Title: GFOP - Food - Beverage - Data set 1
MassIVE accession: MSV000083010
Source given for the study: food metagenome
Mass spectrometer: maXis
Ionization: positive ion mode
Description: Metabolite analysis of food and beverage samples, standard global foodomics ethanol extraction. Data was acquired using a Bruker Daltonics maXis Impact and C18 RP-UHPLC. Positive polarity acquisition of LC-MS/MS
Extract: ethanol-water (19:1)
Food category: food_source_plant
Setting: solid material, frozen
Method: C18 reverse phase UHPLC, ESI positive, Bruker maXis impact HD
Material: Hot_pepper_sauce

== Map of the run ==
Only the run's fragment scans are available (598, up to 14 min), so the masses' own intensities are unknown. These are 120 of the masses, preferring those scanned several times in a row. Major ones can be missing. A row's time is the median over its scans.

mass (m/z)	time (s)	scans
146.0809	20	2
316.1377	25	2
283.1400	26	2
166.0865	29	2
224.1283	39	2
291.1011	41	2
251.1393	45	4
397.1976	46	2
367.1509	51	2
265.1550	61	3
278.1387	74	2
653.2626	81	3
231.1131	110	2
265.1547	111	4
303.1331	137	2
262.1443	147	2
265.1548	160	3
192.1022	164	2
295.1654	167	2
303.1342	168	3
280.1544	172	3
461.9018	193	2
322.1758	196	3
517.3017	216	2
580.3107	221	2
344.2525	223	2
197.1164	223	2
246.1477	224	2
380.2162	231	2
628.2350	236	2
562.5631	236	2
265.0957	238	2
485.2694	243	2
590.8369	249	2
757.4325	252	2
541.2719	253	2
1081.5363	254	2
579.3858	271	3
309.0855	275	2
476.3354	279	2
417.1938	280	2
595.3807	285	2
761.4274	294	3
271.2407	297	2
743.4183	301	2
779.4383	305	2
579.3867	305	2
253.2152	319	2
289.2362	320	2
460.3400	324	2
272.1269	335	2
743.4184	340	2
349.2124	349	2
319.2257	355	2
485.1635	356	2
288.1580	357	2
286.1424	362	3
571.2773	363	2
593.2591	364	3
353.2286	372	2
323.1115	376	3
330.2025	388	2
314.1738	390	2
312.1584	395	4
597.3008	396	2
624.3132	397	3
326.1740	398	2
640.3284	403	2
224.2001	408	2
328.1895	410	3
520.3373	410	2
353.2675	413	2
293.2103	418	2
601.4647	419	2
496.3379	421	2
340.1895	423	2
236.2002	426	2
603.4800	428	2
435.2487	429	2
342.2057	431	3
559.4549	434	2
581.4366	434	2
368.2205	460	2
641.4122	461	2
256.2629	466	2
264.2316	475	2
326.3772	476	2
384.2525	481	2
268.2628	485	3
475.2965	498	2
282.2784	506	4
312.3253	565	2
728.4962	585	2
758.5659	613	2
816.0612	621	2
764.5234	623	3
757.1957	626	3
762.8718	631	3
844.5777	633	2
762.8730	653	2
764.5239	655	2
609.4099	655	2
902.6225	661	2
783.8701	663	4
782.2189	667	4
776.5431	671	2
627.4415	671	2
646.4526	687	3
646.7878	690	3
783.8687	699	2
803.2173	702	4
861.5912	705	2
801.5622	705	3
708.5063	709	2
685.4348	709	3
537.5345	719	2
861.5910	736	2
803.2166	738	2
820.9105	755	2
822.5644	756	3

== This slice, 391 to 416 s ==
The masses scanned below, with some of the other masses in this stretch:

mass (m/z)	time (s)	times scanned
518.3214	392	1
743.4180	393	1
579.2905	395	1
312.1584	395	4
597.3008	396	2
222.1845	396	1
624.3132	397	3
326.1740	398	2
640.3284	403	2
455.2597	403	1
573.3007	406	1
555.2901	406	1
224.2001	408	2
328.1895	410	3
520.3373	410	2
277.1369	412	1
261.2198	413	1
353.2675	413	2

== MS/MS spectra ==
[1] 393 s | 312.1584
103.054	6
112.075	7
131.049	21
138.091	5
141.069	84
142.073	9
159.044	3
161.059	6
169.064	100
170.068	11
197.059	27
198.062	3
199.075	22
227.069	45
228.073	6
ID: Fragments: 227.069 C14H11O3+, 197.059 C13H9O2+, 169.064 C12H9O+, 141.069 C11H9+. The ion is C19H22NO3+.

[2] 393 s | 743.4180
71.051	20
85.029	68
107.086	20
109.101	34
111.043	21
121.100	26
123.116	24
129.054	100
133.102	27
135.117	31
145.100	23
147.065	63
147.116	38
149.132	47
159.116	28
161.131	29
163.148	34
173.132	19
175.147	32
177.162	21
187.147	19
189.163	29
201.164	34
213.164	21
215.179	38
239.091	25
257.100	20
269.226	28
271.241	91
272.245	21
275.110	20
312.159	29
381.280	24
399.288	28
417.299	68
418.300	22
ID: Fragments: 417.299 C26H41O4+, 271.241 C20H31+, 149.132 C11H17+, 147.065 C6H11O4+, 129.054 C6H9O3+, 85.029 C4H5O2+. Ion C38H63O14+, likely [M+H]+ of C38H62O14; structure open.

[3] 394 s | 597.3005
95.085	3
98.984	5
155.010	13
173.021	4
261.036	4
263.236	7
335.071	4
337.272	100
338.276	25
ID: Peaks explained: 337.272 C21H37O3+, 263.236 C18H31O+, 155.010 C3H8O5P+. A weak lead: LPI 18:2, C27H49O12P, [M+H]+.

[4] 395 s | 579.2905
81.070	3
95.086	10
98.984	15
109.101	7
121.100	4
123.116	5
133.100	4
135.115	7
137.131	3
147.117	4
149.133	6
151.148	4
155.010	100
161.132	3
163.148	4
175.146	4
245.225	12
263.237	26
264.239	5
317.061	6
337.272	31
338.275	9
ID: Comes out with scan 3, and the two masses fit one molecule, C27H49O12P, as [M+H]+ there and [M+H-H2O]+ here. The ion is then C27H48O11P+.

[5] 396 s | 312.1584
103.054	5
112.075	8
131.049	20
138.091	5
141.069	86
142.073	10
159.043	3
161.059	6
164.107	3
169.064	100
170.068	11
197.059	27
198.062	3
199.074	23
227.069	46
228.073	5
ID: Fragment formulas: 227.069 C14H11O3+, 199.074 C13H11O2+, 197.059 C13H9O2+, 169.064 C12H9O+, 141.069 C11H9+, 131.049 C9H7O+. The ion is C19H22NO3+. Likely class: Benzodioxoles.

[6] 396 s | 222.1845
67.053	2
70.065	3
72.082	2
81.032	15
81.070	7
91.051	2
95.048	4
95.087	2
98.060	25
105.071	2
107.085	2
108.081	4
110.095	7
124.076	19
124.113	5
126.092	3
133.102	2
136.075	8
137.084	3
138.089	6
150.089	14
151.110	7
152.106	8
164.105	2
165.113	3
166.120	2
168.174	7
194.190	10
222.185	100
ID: Losses from the precursor: CO to 194.190. Fragments: 124.076 C7H10NO+, 98.060 C5H8NO+. Probably FA 10:2 amide of pyrrolidine, C14H23NO, as [M+H]+.

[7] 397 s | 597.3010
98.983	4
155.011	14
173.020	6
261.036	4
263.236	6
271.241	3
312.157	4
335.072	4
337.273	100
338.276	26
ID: Fragments: 337.273 C21H37O3+, 173.020 C3H10O6P+, 155.011 C3H8O5P+. A weak lead: LPI 18:2, C27H49O12P, [M+H]+.

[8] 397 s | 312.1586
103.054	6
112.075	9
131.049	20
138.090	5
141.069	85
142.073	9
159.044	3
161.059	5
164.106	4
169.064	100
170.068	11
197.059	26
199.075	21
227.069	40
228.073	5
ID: Assigned ions: 227.069 C14H11O3+, 169.064 C12H9O+, 141.069 C11H9+. The ion is C19H22NO3+. Likely class: Benzodioxoles.

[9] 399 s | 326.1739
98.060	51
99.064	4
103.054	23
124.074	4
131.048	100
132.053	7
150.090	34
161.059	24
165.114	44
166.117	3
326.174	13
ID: Assigned product ions: 131.048 C9H7O+, 98.060 C5H8NO+. The ion is C20H24NO3+. Likely class: Benzodioxoles.

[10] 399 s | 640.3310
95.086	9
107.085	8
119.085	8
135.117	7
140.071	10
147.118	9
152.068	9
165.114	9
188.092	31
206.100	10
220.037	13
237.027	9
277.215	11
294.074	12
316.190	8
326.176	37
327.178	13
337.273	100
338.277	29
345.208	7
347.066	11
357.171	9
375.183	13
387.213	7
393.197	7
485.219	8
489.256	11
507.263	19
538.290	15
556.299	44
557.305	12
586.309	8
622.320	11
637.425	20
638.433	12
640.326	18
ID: Losses from the precursor: H2O to 622.320. Small ions: 140.071 C7H10NO2+, 135.117 C10H15+, 119.085 C9H11+, 107.085 C8H11+.

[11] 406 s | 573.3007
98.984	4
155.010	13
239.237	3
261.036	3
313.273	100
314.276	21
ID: Fragments: 313.273 C19H37O3+, 155.010 C3H8O5P+. Probably LPI 16:0, C25H49O12P, as [M+H]+.

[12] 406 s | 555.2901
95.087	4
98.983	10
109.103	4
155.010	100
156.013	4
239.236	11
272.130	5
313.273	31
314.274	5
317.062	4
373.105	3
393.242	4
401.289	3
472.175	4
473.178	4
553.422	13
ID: Assigned ions: 313.273 C19H37O3+, 239.236 C16H31O+, 155.010 C3H8O5P+. Probably LPI 16:0, C25H49O12P, as [M+H-H2O]+.

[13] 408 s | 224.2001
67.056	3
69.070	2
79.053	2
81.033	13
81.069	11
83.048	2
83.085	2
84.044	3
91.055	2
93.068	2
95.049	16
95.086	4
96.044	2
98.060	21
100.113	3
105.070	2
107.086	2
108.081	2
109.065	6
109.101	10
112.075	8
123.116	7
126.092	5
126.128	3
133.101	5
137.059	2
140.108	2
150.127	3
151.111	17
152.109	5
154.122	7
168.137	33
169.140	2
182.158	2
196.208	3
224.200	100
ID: Losses from the precursor: C4H8 to 168.137. Assigned ions: 168.137 C10H18NO+, 151.111 C10H15O+, 98.060 C5H8NO+. Probably FA 10:2 amide of isobutylamine, C14H25NO, as [M+H]+.

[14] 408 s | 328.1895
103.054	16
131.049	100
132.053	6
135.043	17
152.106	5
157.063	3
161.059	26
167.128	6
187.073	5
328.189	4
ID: Peaks explained: 161.059 C10H9O2+, 135.043 C8H7O2+, 131.049 C9H7O+. The ion is C20H26NO3+. Likely class: Benzodioxoles.

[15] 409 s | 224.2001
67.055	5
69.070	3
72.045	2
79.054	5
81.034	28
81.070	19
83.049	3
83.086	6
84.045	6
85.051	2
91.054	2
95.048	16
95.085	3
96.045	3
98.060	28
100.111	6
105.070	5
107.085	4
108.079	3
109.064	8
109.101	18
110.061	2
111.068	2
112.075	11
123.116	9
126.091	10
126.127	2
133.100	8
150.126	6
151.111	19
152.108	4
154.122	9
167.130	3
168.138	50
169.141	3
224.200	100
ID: Losses from the precursor: C4H8 to 168.138. Probably FA 10:2 amide of isobutylamine, C14H25NO, as [M+H]+.

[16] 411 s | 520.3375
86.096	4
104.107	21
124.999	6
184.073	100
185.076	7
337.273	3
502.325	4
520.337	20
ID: Fragment formulas: 184.073 C5H15NO4P+, 124.999 C2H6O4P+, 104.107 C5H14NO+. Lipid: LPC 18:2 (C26H50NO7P, [M+H]+).

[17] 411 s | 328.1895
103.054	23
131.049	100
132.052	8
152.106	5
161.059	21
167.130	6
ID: The ion is C20H26NO3+. Likely class: Benzodioxoles.

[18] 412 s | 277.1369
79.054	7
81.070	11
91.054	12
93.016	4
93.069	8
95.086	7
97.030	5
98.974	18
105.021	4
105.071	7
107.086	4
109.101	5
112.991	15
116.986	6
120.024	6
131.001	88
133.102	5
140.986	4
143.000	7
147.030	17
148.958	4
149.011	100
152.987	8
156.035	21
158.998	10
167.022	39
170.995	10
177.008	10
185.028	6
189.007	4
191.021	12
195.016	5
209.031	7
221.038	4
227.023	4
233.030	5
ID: Probably not a sample metabolite as such: calcium adduct ion, CaC11H27NO2S+.

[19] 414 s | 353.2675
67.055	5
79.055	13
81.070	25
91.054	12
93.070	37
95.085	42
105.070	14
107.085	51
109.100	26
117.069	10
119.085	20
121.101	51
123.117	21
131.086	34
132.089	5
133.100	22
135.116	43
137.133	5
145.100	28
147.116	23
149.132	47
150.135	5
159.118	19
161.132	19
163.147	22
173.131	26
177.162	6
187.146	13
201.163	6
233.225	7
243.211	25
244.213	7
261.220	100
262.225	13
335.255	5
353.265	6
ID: Fragments: 261.220 C18H29O+, 121.101 C9H13+, 107.085 C8H11+. Ion C21H37O4+, likely [M+H]+ of C21H36O4; structure open.

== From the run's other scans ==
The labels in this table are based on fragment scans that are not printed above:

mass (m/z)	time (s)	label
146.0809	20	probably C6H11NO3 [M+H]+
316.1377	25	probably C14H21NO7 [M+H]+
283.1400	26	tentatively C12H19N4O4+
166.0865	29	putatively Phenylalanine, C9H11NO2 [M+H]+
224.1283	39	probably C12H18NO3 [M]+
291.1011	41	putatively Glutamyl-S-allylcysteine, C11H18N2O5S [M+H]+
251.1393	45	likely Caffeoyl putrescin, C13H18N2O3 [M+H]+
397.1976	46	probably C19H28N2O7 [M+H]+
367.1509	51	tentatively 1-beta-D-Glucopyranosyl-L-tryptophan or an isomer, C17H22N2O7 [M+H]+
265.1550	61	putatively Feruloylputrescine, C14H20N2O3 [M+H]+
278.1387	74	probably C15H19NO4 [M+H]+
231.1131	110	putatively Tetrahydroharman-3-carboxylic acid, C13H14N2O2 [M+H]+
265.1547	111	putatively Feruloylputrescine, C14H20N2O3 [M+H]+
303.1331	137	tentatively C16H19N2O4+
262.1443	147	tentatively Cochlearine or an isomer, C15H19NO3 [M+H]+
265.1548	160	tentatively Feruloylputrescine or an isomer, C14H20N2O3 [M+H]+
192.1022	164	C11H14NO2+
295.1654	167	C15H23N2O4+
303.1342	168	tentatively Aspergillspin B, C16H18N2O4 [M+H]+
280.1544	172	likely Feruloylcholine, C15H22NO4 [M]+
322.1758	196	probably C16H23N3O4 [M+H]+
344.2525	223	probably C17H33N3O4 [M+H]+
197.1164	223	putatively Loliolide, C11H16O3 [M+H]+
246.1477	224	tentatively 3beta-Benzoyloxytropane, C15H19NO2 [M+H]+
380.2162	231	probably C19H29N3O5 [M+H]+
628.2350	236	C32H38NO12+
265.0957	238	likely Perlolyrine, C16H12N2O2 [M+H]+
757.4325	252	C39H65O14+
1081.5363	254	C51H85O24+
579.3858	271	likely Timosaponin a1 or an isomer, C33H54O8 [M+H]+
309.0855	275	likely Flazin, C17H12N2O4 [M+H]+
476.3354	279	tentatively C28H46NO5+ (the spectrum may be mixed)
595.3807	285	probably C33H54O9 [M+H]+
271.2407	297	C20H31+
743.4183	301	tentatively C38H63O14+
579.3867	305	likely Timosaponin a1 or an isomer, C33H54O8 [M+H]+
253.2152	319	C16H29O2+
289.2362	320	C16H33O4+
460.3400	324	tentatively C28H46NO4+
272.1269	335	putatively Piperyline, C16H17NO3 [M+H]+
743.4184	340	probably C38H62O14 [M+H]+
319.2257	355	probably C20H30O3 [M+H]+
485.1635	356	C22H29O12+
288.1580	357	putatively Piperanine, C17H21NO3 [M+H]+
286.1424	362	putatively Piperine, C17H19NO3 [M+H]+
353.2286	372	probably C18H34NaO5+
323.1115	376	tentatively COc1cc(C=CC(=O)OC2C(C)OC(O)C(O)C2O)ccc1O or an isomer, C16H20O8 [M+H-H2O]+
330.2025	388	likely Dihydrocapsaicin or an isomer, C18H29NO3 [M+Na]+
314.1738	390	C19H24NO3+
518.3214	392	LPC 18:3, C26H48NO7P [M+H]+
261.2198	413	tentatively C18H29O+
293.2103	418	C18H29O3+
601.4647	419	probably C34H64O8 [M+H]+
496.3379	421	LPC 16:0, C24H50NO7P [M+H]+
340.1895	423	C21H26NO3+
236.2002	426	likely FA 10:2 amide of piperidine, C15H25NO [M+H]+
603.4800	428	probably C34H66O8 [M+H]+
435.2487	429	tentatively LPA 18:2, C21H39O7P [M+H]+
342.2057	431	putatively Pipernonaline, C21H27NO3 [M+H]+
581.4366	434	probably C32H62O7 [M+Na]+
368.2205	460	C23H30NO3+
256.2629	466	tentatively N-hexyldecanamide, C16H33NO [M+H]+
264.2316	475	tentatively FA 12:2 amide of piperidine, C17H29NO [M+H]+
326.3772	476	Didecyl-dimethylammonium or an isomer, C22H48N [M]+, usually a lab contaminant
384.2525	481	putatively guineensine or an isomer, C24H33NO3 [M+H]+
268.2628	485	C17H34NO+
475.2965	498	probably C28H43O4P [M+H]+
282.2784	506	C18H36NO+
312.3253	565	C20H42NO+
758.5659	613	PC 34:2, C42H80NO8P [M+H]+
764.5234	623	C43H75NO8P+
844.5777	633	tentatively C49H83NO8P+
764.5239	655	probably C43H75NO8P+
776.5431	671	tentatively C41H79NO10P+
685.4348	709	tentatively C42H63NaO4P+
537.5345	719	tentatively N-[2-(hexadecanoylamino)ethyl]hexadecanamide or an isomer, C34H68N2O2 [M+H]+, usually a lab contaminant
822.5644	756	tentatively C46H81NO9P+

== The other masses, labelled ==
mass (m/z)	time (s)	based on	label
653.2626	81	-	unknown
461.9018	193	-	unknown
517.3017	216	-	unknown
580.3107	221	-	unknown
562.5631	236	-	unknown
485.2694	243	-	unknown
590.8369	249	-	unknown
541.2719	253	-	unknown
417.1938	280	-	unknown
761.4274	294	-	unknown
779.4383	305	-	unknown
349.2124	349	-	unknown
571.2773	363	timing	probably [2M+H]+ of the molecule that gives 286.1424 (putatively Piperine)
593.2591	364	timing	probably [2M+Na]+ of the molecule that gives 286.1424 (putatively Piperine)
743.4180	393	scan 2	probably C38H62O14 [M+H]+
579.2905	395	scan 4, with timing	probably [M+H-H2O]+ of the molecule that gives 597.3008 (tentatively LPI 18:2)
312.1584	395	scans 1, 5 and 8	C19H22NO3+
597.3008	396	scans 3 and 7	tentatively LPI 18:2, C27H49O12P [M+H]+
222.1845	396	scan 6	likely FA 10:2 amide of pyrrolidine, C14H23NO [M+H]+
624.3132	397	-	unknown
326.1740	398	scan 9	C20H24NO3+
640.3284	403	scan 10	unknown
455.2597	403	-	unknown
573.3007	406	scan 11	likely LPI 16:0, C25H49O12P [M+H]+
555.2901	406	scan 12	likely LPI 16:0, C25H49O12P [M+H-H2O]+
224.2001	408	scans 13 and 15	likely FA 10:2 amide of isobutylamine, C14H25NO [M+H]+
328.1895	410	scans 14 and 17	C20H26NO3+
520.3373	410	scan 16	LPC 18:2, C26H50NO7P [M+H]+
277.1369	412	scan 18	probably a calcium adduct ion
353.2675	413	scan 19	probably C21H36O4 [M+H]+
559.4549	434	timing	probably [M+H]+ of the molecule that gives 581.4366 (C32H62O7)
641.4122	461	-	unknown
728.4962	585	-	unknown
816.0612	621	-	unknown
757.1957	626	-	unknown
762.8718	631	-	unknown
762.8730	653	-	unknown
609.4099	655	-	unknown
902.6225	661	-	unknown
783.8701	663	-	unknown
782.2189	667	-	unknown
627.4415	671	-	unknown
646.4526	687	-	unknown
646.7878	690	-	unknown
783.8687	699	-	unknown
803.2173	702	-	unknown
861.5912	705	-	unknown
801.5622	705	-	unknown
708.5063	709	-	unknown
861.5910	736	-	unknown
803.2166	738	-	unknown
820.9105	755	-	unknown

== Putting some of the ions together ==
- At 362 s, 3 masses probably come from one molecule, putatively Piperine (C17H19NO3): 286.1424 [M+H]+, 571.2773 [2M+H]+ and 593.2591 [2M+Na]+.
- At 396 s, 2 masses probably come from one molecule, tentatively LPI 18:2 (C27H49O12P): 597.3008 [M+H]+ and 579.2905 [M+H-H2O]+.
- At 434 s, 2 masses probably come from one molecule, C32H62O7: 581.4366 [M+Na]+ and 559.4549 [M+H]+.